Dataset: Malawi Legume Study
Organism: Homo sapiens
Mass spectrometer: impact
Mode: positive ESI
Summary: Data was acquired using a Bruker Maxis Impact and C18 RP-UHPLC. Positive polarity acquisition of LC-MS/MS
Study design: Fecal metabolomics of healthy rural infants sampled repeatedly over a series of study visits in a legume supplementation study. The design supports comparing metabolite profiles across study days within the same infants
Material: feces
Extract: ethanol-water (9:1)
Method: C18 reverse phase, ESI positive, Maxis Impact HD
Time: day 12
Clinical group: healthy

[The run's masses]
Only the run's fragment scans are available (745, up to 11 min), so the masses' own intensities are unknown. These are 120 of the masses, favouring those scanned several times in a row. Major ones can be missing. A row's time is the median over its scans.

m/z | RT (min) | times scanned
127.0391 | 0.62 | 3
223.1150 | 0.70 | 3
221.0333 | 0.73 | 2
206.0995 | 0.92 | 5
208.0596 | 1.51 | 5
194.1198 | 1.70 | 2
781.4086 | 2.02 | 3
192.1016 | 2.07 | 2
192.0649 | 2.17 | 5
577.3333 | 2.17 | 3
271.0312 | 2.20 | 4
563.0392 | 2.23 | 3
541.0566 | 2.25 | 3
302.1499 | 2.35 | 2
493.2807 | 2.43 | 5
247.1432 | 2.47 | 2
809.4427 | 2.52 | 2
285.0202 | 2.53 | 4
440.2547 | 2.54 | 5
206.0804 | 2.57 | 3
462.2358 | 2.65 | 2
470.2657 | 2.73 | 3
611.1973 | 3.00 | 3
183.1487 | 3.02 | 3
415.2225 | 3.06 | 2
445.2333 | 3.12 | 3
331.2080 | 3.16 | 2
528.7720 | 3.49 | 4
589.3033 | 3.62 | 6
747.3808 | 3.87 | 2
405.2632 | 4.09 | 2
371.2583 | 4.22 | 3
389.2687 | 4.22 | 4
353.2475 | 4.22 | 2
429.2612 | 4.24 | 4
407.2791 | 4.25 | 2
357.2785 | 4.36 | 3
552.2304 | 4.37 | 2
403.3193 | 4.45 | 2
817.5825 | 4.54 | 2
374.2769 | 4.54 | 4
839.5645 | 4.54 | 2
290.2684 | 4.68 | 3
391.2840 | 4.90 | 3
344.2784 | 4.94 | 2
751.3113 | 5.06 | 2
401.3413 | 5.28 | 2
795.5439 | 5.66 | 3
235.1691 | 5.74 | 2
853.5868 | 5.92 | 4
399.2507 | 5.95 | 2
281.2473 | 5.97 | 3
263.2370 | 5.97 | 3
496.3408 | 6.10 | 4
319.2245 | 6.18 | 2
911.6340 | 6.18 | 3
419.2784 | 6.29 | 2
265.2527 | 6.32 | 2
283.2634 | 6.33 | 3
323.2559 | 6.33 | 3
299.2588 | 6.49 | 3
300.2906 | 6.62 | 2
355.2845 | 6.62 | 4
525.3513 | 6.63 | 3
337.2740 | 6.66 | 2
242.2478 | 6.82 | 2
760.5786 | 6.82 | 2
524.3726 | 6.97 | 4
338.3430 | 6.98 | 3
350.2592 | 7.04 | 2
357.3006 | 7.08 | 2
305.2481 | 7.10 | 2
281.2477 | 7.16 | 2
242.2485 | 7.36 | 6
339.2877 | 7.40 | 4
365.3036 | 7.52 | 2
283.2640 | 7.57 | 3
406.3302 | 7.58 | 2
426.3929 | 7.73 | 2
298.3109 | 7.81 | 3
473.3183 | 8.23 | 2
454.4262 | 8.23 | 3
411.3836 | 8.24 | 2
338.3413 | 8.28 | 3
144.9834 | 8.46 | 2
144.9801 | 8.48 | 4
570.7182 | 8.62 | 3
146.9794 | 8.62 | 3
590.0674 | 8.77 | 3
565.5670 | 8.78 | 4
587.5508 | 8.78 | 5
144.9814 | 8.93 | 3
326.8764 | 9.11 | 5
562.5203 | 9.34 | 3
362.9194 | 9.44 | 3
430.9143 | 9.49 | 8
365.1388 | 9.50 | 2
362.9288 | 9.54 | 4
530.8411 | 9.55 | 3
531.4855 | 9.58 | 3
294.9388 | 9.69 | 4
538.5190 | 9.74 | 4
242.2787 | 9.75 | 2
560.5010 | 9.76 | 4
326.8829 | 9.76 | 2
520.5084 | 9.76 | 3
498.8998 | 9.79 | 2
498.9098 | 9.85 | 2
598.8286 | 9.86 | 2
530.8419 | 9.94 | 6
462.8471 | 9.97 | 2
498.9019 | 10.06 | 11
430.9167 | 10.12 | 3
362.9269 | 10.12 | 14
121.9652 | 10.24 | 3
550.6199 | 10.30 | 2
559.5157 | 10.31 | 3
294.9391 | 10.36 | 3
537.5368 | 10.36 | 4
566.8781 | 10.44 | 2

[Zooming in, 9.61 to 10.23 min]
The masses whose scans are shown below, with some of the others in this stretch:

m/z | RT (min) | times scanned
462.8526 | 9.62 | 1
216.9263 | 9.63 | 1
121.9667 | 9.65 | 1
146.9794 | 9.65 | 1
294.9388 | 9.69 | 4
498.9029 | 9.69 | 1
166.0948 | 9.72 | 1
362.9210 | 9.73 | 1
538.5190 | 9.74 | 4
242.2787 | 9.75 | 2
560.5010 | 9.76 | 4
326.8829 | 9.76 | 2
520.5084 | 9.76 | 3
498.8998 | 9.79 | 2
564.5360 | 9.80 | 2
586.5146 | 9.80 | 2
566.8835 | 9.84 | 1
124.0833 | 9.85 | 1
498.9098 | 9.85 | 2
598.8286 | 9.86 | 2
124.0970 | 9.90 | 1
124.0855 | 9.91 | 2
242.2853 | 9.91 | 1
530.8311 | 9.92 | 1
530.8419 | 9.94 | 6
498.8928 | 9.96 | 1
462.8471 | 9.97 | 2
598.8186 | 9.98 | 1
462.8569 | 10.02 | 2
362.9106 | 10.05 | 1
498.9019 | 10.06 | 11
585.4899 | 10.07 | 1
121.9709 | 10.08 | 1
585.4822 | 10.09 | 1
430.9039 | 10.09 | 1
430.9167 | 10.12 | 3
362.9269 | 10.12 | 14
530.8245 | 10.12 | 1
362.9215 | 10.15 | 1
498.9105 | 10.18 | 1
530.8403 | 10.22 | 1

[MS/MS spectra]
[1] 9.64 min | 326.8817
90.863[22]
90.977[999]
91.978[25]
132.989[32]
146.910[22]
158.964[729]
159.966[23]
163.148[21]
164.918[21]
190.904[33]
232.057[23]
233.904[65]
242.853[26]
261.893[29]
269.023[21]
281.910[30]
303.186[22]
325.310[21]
Likely inorganic or metal-containing ion.

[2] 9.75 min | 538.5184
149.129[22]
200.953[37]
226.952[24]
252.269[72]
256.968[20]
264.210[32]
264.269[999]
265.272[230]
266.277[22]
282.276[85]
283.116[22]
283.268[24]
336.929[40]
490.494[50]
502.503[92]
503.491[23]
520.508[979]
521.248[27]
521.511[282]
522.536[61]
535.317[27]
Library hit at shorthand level: Cer 18:1;O2/16:0 | C34H67NO3 | [M+H]+. Compound class: ceramide.

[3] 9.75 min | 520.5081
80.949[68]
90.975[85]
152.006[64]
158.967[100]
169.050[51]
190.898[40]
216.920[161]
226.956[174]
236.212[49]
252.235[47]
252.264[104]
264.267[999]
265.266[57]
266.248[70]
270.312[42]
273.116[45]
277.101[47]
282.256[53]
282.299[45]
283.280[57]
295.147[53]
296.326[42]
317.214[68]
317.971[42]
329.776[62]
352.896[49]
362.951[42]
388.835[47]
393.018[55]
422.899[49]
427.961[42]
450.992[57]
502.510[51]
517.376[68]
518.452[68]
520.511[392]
Best ion formula, uncertain: C34H66NO2+. Class: Sphingolipids.

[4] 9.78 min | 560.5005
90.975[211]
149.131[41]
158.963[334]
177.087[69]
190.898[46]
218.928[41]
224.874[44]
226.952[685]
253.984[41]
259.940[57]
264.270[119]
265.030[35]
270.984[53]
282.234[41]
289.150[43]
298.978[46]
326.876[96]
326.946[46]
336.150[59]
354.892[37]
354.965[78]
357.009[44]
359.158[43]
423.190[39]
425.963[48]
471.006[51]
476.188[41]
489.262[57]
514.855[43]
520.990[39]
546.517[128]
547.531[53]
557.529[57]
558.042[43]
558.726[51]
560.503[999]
Comes out with scan 2, and the two masses fit one molecule, C34H67NO3, as [M+H]+ there and [M+Na]+ here. Without that clue: Best ion formula, uncertain: C36H66NO3+. This scan alone may not settle the call.

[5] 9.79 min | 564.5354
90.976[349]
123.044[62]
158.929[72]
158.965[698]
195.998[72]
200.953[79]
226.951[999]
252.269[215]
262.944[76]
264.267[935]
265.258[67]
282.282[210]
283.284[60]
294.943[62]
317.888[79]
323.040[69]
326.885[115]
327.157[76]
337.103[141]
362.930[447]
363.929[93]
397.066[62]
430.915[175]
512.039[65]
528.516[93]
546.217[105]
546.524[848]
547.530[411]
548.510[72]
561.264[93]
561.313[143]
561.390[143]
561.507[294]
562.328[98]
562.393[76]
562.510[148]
Fragments: 546.524 C36H68NO2+, 528.516 C36H66NO+, 264.267 C18H34N+, 252.269 C17H34N+. The fragments point to ceramide: Cer 18:1;O2/18:1, C36H69NO3, [M+H]+.

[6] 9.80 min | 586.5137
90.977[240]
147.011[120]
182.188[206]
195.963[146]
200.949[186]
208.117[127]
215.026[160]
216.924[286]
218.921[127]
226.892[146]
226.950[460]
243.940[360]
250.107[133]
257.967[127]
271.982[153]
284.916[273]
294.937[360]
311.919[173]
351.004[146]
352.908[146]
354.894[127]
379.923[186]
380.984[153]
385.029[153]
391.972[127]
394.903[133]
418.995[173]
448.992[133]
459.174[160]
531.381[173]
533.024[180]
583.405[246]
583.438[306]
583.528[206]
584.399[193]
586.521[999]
Comes out with scan 5, and together they fit one molecule, C36H69NO3, as [M+H]+ there and [M+Na]+ here. That would make the ion C36H69NNaO3+.

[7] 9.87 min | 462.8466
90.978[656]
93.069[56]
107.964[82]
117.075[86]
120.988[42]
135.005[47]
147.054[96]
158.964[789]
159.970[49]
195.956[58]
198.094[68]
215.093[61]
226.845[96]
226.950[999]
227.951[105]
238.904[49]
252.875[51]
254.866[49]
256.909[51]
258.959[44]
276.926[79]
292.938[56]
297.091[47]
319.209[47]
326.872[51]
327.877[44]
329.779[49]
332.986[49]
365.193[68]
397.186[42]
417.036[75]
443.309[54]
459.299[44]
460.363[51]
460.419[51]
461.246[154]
Likely inorganic or metal-containing ion.

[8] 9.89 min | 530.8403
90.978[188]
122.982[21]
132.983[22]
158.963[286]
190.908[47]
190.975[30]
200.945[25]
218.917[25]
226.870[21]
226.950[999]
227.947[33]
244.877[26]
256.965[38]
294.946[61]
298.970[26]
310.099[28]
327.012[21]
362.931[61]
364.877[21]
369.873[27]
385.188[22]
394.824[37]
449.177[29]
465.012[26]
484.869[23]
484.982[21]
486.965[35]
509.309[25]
Likely inorganic or metal-containing ion. This scan alone may not settle the call.

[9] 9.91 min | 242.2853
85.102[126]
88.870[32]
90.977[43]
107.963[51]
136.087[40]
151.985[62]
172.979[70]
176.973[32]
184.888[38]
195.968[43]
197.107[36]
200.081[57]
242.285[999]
Best ion formula, uncertain: C16H36N+.

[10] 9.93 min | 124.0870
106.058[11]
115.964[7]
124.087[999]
Best ion formula, uncertain: C6H10N3+. This scan alone may not settle the call.

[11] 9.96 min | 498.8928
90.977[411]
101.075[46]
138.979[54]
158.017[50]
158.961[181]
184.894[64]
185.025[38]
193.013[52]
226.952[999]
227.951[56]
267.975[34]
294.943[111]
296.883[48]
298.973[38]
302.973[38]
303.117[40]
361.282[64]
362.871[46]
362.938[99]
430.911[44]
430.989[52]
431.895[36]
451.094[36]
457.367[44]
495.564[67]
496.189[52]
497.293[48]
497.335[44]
Likely inorganic or metal-containing ion.

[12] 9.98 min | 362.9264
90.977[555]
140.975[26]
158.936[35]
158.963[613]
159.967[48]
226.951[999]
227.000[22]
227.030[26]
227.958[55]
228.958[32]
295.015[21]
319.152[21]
Likely salt cluster ion.

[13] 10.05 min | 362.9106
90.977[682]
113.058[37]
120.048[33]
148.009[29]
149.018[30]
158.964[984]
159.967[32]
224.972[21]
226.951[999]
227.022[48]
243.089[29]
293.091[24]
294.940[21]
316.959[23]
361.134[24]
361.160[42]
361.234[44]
Likely inorganic or metal-containing ion.

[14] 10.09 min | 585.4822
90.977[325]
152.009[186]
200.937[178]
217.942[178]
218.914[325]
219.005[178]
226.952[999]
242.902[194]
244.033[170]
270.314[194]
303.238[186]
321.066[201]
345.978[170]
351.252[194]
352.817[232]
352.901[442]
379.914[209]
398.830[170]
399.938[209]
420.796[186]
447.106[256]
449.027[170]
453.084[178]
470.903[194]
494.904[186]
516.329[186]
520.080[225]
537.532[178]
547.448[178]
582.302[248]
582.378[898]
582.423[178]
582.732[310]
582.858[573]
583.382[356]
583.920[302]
Best ion formula, uncertain: C36H66NaO4+. This scan alone may not settle the call. Some main peaks are unassigned, so the spectrum may be mixed.

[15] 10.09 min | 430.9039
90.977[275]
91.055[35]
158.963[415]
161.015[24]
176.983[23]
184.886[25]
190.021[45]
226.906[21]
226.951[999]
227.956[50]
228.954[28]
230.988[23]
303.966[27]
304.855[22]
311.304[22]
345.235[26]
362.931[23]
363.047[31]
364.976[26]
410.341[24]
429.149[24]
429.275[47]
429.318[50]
Likely inorganic or metal-containing ion.

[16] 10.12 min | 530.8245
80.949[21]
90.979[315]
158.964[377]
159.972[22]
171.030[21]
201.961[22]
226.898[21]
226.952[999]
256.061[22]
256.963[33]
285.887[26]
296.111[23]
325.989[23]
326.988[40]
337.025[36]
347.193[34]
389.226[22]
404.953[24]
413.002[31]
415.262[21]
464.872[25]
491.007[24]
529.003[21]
Likely inorganic or metal-containing ion.

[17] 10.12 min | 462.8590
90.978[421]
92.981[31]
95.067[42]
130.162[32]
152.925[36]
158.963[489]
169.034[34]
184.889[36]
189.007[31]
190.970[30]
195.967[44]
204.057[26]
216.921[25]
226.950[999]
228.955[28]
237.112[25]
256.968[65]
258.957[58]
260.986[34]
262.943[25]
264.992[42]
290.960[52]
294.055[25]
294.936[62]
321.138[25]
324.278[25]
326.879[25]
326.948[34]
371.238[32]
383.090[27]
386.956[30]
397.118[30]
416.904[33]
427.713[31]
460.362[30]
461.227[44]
Likely inorganic or metal-containing ion. This scan alone may not settle the call.

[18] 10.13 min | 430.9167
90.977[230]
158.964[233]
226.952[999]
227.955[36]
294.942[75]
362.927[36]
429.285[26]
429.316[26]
Likely salt cluster ion.

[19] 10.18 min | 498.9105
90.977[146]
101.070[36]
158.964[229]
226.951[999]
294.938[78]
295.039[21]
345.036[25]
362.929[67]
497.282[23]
Likely inorganic or metal-containing ion.

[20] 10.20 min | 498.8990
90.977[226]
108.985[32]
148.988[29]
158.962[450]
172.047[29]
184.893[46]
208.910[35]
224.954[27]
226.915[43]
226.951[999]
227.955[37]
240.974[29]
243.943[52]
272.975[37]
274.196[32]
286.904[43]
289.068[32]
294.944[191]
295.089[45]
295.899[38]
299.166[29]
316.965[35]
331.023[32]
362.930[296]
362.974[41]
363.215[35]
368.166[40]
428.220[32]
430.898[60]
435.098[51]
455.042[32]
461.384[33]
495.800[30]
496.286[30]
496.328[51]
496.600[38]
Likely salt cluster ion.

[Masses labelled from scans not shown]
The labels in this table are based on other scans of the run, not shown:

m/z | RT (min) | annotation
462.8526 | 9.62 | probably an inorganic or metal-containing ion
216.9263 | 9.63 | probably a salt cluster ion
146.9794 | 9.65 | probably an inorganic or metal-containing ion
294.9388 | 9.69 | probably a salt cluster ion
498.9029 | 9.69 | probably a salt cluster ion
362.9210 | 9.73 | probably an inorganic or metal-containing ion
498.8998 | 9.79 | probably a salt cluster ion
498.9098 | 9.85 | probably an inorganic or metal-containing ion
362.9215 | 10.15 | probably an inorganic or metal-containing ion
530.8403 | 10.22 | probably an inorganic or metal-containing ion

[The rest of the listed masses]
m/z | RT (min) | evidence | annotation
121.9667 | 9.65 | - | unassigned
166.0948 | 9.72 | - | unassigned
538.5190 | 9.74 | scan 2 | putatively Cer 18:1;O2/16:0, C34H67NO3 [M+H]+
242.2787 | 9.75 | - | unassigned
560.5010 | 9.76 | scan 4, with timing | tentatively C36H66NO3+, though it may just be [M+Na]+ of the molecule that gives 538.5190 (putatively Cer 18:1;O2/16:0)
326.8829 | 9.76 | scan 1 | probably an inorganic or metal-containing ion
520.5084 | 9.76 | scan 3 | tentatively C34H66NO2+
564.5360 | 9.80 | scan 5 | Cer 18:1;O2/18:1, C36H69NO3 [M+H]+
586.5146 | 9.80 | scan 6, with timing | probably [M+Na]+ of the molecule that gives 564.5360 (Cer 18:1;O2/18:1)
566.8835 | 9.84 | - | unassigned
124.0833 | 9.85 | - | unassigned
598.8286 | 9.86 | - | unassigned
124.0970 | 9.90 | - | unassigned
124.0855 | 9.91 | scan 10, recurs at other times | tentatively C6H10N3+ (perhaps background, or a peak's tail)
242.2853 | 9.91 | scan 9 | tentatively C16H36N+
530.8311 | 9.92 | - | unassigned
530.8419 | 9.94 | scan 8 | probably an inorganic or metal-containing ion
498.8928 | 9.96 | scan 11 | probably an inorganic or metal-containing ion
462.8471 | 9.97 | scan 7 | probably an inorganic or metal-containing ion
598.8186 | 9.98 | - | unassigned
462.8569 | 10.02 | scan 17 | probably an inorganic or metal-containing ion
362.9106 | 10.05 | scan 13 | probably an inorganic or metal-containing ion
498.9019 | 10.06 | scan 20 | probably a salt cluster ion
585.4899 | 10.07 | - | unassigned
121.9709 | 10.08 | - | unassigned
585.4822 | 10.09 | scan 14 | tentatively C36H66NaO4+ (the spectrum may be mixed)
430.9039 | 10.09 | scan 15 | probably an inorganic or metal-containing ion
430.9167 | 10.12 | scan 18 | probably a salt cluster ion
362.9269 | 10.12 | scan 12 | probably a salt cluster ion
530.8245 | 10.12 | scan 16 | probably an inorganic or metal-containing ion
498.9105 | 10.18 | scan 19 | probably an inorganic or metal-containing ion

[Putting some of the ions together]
- At 9.80 min, 2 masses probably come from one molecule, Cer 18:1;O2/18:1 (C36H69NO3): 564.5360 [M+H]+ and 586.5146 [M+Na]+.